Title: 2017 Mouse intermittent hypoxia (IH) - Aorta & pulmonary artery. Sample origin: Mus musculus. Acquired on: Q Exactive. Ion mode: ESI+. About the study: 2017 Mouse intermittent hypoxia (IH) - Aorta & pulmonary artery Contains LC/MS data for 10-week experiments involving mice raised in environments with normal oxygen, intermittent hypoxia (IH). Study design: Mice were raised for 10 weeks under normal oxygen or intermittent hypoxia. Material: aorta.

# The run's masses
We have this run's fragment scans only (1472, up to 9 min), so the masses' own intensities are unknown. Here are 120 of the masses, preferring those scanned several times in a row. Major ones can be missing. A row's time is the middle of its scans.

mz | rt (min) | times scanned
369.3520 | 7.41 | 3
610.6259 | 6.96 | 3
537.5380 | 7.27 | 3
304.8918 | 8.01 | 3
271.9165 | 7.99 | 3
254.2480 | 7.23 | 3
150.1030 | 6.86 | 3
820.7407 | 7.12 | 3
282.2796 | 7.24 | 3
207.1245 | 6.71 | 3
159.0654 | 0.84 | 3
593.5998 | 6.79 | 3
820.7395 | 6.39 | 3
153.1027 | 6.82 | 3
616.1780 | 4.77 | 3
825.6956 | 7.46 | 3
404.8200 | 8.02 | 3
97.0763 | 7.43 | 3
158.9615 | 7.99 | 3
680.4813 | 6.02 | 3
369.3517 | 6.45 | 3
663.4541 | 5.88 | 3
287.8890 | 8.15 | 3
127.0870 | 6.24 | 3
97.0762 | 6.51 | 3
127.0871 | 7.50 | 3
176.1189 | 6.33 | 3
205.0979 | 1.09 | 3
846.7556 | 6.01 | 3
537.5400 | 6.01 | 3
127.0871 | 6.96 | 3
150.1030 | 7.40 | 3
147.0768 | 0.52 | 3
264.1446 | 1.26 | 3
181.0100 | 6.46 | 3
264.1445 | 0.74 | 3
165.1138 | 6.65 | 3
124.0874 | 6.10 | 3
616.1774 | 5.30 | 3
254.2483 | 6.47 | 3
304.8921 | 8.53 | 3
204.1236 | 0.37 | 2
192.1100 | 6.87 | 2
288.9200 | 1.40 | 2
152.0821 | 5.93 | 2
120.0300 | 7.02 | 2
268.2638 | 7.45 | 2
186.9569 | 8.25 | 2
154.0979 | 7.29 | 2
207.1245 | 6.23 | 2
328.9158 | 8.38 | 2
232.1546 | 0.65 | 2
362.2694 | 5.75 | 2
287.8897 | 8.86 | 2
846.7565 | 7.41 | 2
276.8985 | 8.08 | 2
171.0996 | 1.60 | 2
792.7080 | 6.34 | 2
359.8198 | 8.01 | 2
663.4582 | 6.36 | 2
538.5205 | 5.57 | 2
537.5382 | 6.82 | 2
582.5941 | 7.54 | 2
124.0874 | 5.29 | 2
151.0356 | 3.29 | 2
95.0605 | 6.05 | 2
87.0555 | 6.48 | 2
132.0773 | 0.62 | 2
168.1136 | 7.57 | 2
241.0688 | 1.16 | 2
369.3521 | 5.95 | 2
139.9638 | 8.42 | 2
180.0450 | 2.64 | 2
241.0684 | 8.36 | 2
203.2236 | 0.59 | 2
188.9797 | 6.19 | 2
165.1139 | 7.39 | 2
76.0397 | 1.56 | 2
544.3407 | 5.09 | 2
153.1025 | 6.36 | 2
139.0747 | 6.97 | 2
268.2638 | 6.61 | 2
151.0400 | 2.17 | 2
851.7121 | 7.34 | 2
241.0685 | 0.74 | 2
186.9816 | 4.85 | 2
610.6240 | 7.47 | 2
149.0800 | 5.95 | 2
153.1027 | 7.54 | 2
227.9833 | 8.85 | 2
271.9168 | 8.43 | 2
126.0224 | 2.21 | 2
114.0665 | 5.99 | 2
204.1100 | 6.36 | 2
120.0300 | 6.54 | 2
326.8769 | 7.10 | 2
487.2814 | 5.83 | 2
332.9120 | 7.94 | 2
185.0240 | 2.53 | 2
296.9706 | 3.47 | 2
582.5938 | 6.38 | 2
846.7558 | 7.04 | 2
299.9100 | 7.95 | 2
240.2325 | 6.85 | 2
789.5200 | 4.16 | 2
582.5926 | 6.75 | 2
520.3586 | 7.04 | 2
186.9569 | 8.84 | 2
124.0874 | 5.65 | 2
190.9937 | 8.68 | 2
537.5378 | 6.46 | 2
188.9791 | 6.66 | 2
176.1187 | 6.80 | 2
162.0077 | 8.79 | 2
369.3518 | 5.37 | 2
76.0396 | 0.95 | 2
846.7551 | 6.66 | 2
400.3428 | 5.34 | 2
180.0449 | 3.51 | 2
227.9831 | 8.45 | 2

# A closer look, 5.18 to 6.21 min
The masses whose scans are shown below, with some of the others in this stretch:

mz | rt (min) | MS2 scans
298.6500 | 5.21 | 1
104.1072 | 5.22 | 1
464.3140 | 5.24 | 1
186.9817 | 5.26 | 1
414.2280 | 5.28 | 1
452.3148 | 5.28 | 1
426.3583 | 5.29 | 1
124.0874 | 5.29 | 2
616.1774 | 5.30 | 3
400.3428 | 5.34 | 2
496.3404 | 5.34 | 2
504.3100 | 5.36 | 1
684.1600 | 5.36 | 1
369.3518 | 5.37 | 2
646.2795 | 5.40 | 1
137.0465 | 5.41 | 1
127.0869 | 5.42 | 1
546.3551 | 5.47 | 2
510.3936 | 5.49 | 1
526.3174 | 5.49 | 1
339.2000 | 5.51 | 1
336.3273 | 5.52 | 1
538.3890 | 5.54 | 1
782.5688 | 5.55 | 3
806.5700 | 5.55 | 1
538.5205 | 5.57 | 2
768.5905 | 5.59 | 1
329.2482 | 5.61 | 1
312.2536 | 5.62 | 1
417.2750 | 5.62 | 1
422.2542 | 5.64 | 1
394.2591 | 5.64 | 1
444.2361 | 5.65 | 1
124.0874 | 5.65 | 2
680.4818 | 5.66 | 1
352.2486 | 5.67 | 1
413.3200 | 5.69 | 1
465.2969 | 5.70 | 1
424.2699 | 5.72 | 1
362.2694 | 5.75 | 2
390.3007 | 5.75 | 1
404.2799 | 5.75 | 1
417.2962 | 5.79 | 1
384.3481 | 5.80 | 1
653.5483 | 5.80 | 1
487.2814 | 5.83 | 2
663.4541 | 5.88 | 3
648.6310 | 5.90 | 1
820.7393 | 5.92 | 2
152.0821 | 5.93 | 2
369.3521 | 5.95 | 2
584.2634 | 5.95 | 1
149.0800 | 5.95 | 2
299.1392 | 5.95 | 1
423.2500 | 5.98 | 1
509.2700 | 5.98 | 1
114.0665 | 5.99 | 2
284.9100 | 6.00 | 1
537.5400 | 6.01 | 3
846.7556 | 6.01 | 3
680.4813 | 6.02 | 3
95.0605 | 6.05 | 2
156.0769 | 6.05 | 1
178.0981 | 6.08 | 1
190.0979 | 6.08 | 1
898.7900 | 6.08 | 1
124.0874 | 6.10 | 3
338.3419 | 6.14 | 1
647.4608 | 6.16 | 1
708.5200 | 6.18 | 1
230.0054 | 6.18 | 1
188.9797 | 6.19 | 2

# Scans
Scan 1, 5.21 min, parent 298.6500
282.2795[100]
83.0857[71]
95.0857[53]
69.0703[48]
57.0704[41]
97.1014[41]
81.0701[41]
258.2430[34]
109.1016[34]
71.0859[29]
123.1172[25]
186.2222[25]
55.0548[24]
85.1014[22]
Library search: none. No confident formula. Fragments with one fitting formula: 97.1014 C7H13+, 95.0857 C7H11+, 85.1014 C6H13+, 83.0857 C6H11+, 81.0701 C6H9+, 71.0859 C5H11+, 69.0703 C5H9+, 57.0704 C4H9+, 55.0548 C4H7+.

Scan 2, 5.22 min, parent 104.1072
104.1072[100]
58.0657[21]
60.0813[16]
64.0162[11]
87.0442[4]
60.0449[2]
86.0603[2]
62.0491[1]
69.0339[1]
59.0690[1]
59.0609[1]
The ion is C5H14NO+. Likely class: Organonitrogen compounds. May be an in-source fragment.
Annotated peaks:
m/z 58.0657 C3H8N+ (loss of C2H6O)
m/z 60.0449 C2H6NO+ (loss of C3H8)
m/z 60.0813 C3H10N+ (loss of C2H4O)
m/z 104.1072 C5H14NO+ precursor

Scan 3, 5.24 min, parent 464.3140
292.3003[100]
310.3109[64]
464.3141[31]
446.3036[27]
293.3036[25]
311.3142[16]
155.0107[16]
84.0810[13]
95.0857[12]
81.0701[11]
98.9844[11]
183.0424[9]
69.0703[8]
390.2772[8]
Likely formula C23H46NO6P ([M+H]+, ion C23H47NO6P+). Likely class: Glycerophospholipids.
Annotated peaks:
m/z 69.0703 C5H9+
m/z 81.0701 C6H9+
m/z 84.0810 C5H10N+
m/z 95.0857 C7H11+
m/z 98.9844 H4O4P+
m/z 155.0107 C3H8O5P+
m/z 183.0424 C5H12O5P+
m/z 292.3003 C20H38N+
m/z 310.3109 C20H40NO+
m/z 390.2772 C20H41NO4P+ (loss of C3H6O2)
m/z 446.3036 C23H45NO5P+ (loss of H2O)
m/z 464.3141 C23H47NO6P+ precursor
Chance of each structure for C23H46NO6P [M+H]+:
0.13 CCCCCC=CCC=CCCCCCCCCNCCOP(=O)(O)OCC(O)CO (in silico)
0.87 other

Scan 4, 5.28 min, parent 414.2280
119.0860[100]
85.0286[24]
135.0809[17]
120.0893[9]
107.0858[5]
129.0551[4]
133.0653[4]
The ion is C24H32NO5+.
Annotated peaks:
m/z 85.0286 C4H5O2+
m/z 107.0858 C8H11+
m/z 119.0860 C9H11+
m/z 129.0551 C6H9O3+
m/z 133.0653 C9H9O+
m/z 135.0809 C9H11O+

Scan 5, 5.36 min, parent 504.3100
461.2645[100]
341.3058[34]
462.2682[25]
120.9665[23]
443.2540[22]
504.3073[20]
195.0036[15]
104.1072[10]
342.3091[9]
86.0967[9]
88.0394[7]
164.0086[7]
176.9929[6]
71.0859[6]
[M+Na]+ of LPE 18:0, C23H48NO7P.
Annotated peaks:
m/z 71.0859 C5H11+
m/z 86.0967 C5H12N+
m/z 88.0394 C3H6NO2+
m/z 104.1072 C5H14NO+
m/z 164.0086 C2H8NNaO4P+
m/z 176.9929 C3H7NaO5P+
m/z 195.0036 C3H9NaO6P+
m/z 341.3058 C21H41O3+
m/z 443.2540 C21H41NaO6P+ (loss of C2H7NO)
m/z 461.2645 C21H43NaO7P+ (loss of C2H5N)
m/z 504.3073 C23H48NNaO7P+ precursor

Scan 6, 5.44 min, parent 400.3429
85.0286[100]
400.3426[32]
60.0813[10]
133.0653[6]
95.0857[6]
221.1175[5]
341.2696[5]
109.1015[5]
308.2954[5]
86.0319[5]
Level 3: CAR 16:0 | C23H45NO4 | [M+H]+.
Annotated peaks:
m/z 60.0813 C3H10N+
m/z 85.0286 C4H5O2+
m/z 95.0857 C7H11+
m/z 109.1015 C8H13+
m/z 133.0653 C9H9O+
m/z 308.2954 C20H38NO+ (loss of C3H8O3)
m/z 341.2696 C20H37O4+ (loss of C3H9N)
m/z 400.3426 C23H46NO4+ precursor

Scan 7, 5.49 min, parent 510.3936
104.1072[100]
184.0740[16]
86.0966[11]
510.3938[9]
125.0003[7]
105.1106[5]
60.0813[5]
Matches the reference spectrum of LPC O-18:0: C26H56NO6P, ion [M+H]+. The spectrum gives chain length, not branching or attachment site.
Annotated peaks:
m/z 60.0813 C3H10N+
m/z 86.0966 C5H12N+
m/z 104.1072 C5H14NO+
m/z 125.0003 C2H6O4P+
m/z 184.0740 C5H15NO4P+
m/z 510.3938 C26H57NO6P+ precursor

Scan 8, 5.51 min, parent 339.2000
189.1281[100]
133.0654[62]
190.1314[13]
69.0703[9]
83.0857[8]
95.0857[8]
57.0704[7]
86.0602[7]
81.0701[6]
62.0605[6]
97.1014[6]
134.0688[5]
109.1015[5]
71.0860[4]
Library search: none. Candidate ion formulas, none certain: C19H31O3S+, score 0.08. Fragments with one fitting formula: 109.1015 C8H13+, 97.1014 C7H13+, 95.0857 C7H11+, 86.0602 C4H8NO+, 83.0857 C6H11+, 81.0701 C6H9+, 69.0703 C5H9+, 62.0605 C2H8NO+, 57.0704 C4H9+.

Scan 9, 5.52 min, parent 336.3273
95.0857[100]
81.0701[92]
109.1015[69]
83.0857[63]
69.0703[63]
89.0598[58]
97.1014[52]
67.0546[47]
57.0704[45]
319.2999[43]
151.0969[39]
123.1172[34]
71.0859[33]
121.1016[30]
Likely formula C22H41NO ([M+H]+, ion C22H42NO+).
Annotated peaks:
m/z 57.0704 C4H9+
m/z 67.0546 C5H7+
m/z 69.0703 C5H9+
m/z 71.0859 C5H11+
m/z 81.0701 C6H9+
m/z 83.0857 C6H11+
m/z 95.0857 C7H11+
m/z 97.1014 C7H13+
m/z 109.1015 C8H13+
m/z 121.1016 C9H13+
m/z 123.1172 C9H15+
m/z 319.2999 C22H39O+ (loss of NH3)

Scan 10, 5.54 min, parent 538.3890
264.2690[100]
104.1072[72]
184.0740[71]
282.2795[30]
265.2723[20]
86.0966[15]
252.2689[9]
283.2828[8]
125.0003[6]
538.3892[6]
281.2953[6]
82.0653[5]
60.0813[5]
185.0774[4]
Fragments are those of a lysophosphatidylcholine. Mass fits LPC 19:0, C27H56NO7P, as [M+H]+.
Annotated peaks:
m/z 60.0813 C3H10N+
m/z 82.0653 C5H8N+
m/z 86.0966 C5H12N+
m/z 104.1072 C5H14NO+
m/z 125.0003 C2H6O4P+
m/z 184.0740 C5H15NO4P+
m/z 252.2689 C17H34N+
m/z 264.2690 C18H34N+
m/z 282.2795 C18H36NO+
m/z 538.3892 C27H57NO7P+ precursor

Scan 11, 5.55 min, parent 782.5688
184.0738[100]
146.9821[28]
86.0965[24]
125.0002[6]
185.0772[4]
The ion is C42H82NNaO8P+. Likely class: Glycerophospholipids.
Annotated peaks:
m/z 86.0965 C5H12N+
m/z 146.9821 C2H5NaO4P+

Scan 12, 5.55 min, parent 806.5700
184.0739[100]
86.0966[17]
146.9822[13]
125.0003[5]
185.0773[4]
[M+H]+ of PC 38:6, C46H80NO8P.
Annotated peaks:
m/z 86.0966 C5H12N+
m/z 125.0003 C2H6O4P+
m/z 184.0739 C5H15NO4P+

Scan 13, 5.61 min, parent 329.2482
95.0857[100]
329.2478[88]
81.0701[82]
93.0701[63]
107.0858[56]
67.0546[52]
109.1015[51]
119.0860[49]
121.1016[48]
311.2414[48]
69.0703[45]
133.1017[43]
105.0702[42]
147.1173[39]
The ion is C22H33O2+.
Annotated peaks:
m/z 67.0546 C5H7+
m/z 69.0703 C5H9+
m/z 81.0701 C6H9+
m/z 93.0701 C7H9+
m/z 95.0857 C7H11+
m/z 105.0702 C8H9+
m/z 107.0858 C8H11+
m/z 109.1015 C8H13+
m/z 119.0860 C9H11+
m/z 121.1016 C9H13+
m/z 133.1017 C10H13+
m/z 147.1173 C11H15+
m/z 329.2478 C22H33O2+ precursor

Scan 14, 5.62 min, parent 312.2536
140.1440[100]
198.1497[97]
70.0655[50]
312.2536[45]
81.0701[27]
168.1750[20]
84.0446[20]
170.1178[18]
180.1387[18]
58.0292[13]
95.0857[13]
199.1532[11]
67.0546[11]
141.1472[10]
Ion formula probably C18H34NO3+.
Annotated peaks:
m/z 58.0292 C2H4NO+
m/z 67.0546 C5H7+
m/z 70.0655 C4H8N+
m/z 81.0701 C6H9+
m/z 84.0446 C4H6NO+
m/z 95.0857 C7H11+
m/z 140.1440 C9H18N+
m/z 168.1750 C11H22N+
m/z 170.1178 C9H16NO2+
m/z 180.1387 C11H18NO+
m/z 198.1497 C11H20NO2+
m/z 312.2536 C18H34NO3+ precursor

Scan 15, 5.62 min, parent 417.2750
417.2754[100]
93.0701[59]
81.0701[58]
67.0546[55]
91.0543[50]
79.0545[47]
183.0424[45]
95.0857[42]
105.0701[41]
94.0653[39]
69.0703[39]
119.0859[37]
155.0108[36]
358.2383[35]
The ion is C24H37N2O4+. Another ion of the same compound would help confirm this.
Annotated peaks:
m/z 67.0546 C5H7+
m/z 69.0703 C5H9+
m/z 79.0545 C6H7+
m/z 81.0701 C6H9+
m/z 91.0543 C7H7+
m/z 93.0701 C7H9+
m/z 94.0653 C6H8N+
m/z 95.0857 C7H11+
m/z 105.0701 C8H9+
m/z 119.0859 C9H11+
m/z 358.2383 C22H32NO3+ (loss of C2H5NO)
m/z 417.2754 C24H37N2O4+ precursor

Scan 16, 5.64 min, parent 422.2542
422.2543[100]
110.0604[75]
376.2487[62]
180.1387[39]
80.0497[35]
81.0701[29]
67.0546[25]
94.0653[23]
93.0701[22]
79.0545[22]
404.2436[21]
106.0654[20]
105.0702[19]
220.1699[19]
The ion is C23H36NO6+.
Annotated peaks:
m/z 67.0546 C5H7+
m/z 79.0545 C6H7+
m/z 80.0497 C5H6N+
m/z 81.0701 C6H9+
m/z 93.0701 C7H9+
m/z 94.0653 C6H8N+
m/z 105.0702 C8H9+
m/z 106.0654 C7H8N+
m/z 110.0604 C6H8NO+
m/z 180.1387 C11H18NO+
m/z 220.1699 C14H22NO+
m/z 376.2487 C22H34NO4+ (loss of CH2O2)
m/z 404.2436 C23H34NO5+ (loss of H2O)
m/z 422.2543 C23H36NO6+ precursor

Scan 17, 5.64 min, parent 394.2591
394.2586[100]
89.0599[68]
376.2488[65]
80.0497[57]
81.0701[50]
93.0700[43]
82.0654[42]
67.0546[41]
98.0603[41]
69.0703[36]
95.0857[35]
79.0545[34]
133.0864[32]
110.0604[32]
The ion is C22H36NO5+.
Annotated peaks:
m/z 67.0546 C5H7+
m/z 69.0703 C5H9+
m/z 79.0545 C6H7+
m/z 80.0497 C5H6N+
m/z 81.0701 C6H9+
m/z 82.0654 C5H8N+
m/z 93.0700 C7H9+
m/z 95.0857 C7H11+
m/z 98.0603 C5H8NO+
m/z 110.0604 C6H8NO+
m/z 376.2488 C22H34NO4+ (loss of H2O)
m/z 394.2586 C22H36NO5+ precursor

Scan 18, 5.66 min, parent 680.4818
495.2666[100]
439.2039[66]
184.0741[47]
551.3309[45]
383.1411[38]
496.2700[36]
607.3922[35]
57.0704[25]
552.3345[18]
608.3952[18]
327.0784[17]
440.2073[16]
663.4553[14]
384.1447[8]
The ion is C42H67NO4P+. Likely class: Organic phosphoric acids and derivatives.
Annotated peaks:
m/z 57.0704 C4H9+
m/z 184.0741 C5H15NO4P+
m/z 327.0784 C18H16O4P+
m/z 383.1411 C22H24O4P+
m/z 439.2039 C26H32O4P+
m/z 495.2666 C30H40O4P+
m/z 551.3309 C34H48O4P+
m/z 607.3922 C38H56O4P+ (loss of C4H11N)
m/z 663.4553 C42H64O4P+ (loss of NH3)

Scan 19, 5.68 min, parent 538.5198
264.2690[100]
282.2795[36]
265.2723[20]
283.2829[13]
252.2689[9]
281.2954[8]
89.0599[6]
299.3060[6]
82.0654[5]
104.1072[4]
ceramide; Cer 18:1;O2/16:0; C34H67NO3; [M+H]+.
Annotated peaks:
m/z 82.0654 C5H8N+
m/z 252.2689 C17H34N+
m/z 264.2690 C18H34N+
m/z 282.2795 C18H36NO+

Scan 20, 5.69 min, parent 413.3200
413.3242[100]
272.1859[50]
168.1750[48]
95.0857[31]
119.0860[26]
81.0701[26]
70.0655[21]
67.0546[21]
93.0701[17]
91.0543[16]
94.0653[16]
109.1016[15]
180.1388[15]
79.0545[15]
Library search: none. No confident formula. Fragments with one fitting formula: 168.1750 C11H22N+, 119.0860 C9H11+, 109.1016 C8H13+, 95.0857 C7H11+, 94.0653 C6H8N+, 93.0701 C7H9+, 91.0543 C7H7+, 81.0701 C6H9+, 79.0545 C6H7+, 70.0655 C4H8N+, 67.0546 C5H7+. Possible markers: 91.0543 (benzyl or tropylium), 70.0655 (proline immonium).

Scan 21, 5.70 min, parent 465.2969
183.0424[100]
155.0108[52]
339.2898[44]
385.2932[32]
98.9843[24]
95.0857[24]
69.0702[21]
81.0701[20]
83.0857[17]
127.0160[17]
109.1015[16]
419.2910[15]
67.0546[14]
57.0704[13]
Likely formula C23H45O7P ([M+H]+, ion C23H46O7P+). Likely class: Glycerophospholipids.
Annotated peaks:
m/z 57.0704 C4H9+
m/z 67.0546 C5H7+
m/z 69.0702 C5H9+
m/z 81.0701 C6H9+
m/z 83.0857 C6H11+
m/z 95.0857 C7H11+
m/z 98.9843 H4O4P+
m/z 109.1015 C8H13+
m/z 127.0160 C2H8O4P+
m/z 155.0108 C3H8O5P+
m/z 183.0424 C5H12O5P+
m/z 339.2898 C21H39O3+
Chance of each structure for C23H45O7P [M+H]+:
0.51 CCCCCCCCC=CCCCCCCCC(=O)OCC(O)COP(=O)(O)OCC
0.10 CCCCCCCCC=CCCCCCCCC(=O)OCC(O)COP(=O)(OC)OC
0.39 other

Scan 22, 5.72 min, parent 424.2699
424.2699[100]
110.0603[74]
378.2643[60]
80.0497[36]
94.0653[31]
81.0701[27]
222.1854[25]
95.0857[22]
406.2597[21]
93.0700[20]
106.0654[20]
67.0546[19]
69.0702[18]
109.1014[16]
Ion formula probably C23H38NO6+.
Annotated peaks:
m/z 67.0546 C5H7+
m/z 69.0702 C5H9+
m/z 80.0497 C5H6N+
m/z 81.0701 C6H9+
m/z 93.0700 C7H9+
m/z 94.0653 C6H8N+
m/z 95.0857 C7H11+
m/z 106.0654 C7H8N+
m/z 109.1014 C8H13+
m/z 110.0603 C6H8NO+
m/z 222.1854 C14H24NO+
m/z 378.2643 C22H36NO4+ (loss of CH2O2)
m/z 406.2597 C23H36NO5+ (loss of H2O)
m/z 424.2699 C23H38NO6+ precursor

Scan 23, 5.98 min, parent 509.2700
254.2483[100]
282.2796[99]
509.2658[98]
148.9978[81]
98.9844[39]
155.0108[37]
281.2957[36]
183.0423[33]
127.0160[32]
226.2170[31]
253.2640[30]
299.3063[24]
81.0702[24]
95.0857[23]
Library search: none. No confident formula. Fragments with one fitting formula: 95.0857 C7H11+, 81.0702 C6H9+.

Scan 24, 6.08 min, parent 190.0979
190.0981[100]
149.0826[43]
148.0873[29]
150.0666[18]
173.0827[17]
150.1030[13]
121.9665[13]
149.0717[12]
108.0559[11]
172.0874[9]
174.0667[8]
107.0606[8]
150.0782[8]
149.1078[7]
Ion formula probably C10H12N3O+. Another ion of the same compound would help confirm this.
Annotated peaks:
m/z 107.0606 C6H7N2+ (loss of C4H5NO)
m/z 108.0559 C5H6N3+ (loss of C5H6O)
m/z 148.0873 C8H10N3+ (loss of C2H2O)
m/z 149.0717 C8H9N2O+ (loss of C2H3N)
m/z 150.0666 C7H8N3O+ (loss of C3H4)
m/z 150.0782 C8H10N2O+•
m/z 172.0874 C10H10N3+ (loss of H2O)
m/z 174.0667 C9H8N3O+ (loss of CH4)
m/z 190.0981 C10H12N3O+ precursor

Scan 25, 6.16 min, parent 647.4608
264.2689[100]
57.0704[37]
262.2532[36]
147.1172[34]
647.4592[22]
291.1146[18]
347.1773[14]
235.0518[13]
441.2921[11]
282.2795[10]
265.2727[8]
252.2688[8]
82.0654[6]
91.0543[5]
The ion is C42H64O3P+. This scan alone may not settle the call.

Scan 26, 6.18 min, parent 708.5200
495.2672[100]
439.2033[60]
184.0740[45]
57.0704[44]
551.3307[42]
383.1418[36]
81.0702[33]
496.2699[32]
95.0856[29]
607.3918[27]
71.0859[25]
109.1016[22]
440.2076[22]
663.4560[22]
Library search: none. No confident formula. Fragments with one fitting formula: 109.1016 C8H13+, 95.0856 C7H11+, 81.0702 C6H9+, 71.0859 C5H11+, 57.0704 C4H9+.

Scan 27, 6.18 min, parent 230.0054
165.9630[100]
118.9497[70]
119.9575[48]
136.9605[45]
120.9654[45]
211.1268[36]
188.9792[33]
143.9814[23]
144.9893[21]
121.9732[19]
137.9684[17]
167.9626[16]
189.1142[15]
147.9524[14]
Reads as inorganic or metal-containing ion.

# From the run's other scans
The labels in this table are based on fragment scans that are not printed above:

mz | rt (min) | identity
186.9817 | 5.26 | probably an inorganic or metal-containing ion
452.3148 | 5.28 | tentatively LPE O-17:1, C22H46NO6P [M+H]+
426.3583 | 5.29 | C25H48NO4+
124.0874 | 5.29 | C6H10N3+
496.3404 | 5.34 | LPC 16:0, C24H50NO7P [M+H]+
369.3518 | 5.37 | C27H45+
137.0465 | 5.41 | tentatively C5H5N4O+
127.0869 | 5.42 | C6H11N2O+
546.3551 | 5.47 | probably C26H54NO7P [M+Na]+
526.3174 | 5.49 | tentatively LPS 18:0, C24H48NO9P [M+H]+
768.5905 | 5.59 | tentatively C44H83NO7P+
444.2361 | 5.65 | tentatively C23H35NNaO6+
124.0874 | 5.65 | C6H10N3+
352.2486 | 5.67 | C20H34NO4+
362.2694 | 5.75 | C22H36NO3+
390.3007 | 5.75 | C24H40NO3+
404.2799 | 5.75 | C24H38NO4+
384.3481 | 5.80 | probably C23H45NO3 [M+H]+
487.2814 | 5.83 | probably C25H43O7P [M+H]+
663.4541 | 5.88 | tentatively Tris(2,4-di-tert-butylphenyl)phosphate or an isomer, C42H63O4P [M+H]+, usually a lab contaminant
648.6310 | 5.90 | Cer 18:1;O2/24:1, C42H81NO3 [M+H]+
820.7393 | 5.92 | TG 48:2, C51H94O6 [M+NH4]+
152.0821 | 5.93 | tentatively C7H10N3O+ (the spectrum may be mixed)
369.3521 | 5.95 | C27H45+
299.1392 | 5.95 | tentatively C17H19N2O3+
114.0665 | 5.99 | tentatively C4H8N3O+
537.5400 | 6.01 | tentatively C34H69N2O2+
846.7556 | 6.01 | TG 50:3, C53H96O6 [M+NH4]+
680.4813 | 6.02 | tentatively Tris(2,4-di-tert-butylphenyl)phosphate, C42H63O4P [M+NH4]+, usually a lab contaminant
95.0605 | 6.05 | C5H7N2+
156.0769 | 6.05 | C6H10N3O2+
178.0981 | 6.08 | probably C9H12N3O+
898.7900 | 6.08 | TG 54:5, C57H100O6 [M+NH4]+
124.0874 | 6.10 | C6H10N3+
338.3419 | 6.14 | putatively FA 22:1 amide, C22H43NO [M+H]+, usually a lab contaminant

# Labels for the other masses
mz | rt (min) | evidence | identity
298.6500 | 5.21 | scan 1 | unknown
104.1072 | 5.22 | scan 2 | C5H14NO+
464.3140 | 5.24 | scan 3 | probably C23H46NO6P [M+H]+
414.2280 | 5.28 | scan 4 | C24H32NO5+
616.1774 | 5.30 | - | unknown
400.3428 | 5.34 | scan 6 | CAR 16:0, C23H45NO4 [M+H]+
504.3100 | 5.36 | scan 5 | LPE 18:0, C23H48NO7P [M+Na]+
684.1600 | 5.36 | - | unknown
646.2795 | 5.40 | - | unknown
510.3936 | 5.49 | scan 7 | putatively LPC O-18:0, C26H56NO6P [M+H]+
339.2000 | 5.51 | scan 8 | unknown
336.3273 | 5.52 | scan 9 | probably C22H41NO [M+H]+
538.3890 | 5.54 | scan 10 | LPC 19:0, C27H56NO7P [M+H]+
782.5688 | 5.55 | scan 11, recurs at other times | C42H82NNaO8P+ (perhaps background, or a peak's tail)
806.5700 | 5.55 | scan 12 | PC 38:6, C46H80NO8P [M+H]+
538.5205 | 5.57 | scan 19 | Cer 18:1;O2/16:0, C34H67NO3 [M+H]+
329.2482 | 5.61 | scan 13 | C22H33O2+
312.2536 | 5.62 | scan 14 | tentatively C18H34NO3+
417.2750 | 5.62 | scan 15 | probably C24H37N2O4+
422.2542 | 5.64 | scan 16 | C23H36NO6+
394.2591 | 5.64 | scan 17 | C22H36NO5+
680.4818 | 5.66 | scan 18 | C42H67NO4P+
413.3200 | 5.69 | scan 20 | unknown
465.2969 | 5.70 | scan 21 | probably C23H45O7P [M+H]+
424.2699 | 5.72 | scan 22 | tentatively C23H38NO6+
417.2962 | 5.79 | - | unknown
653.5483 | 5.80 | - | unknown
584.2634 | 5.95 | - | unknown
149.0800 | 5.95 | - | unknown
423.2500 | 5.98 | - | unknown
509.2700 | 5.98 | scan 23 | unknown
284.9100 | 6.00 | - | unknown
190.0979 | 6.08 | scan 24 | tentatively C10H12N3O+
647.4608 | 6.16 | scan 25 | probably C42H64O3P+
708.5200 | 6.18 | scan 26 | unknown
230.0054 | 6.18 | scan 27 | probably an inorganic or metal-containing ion
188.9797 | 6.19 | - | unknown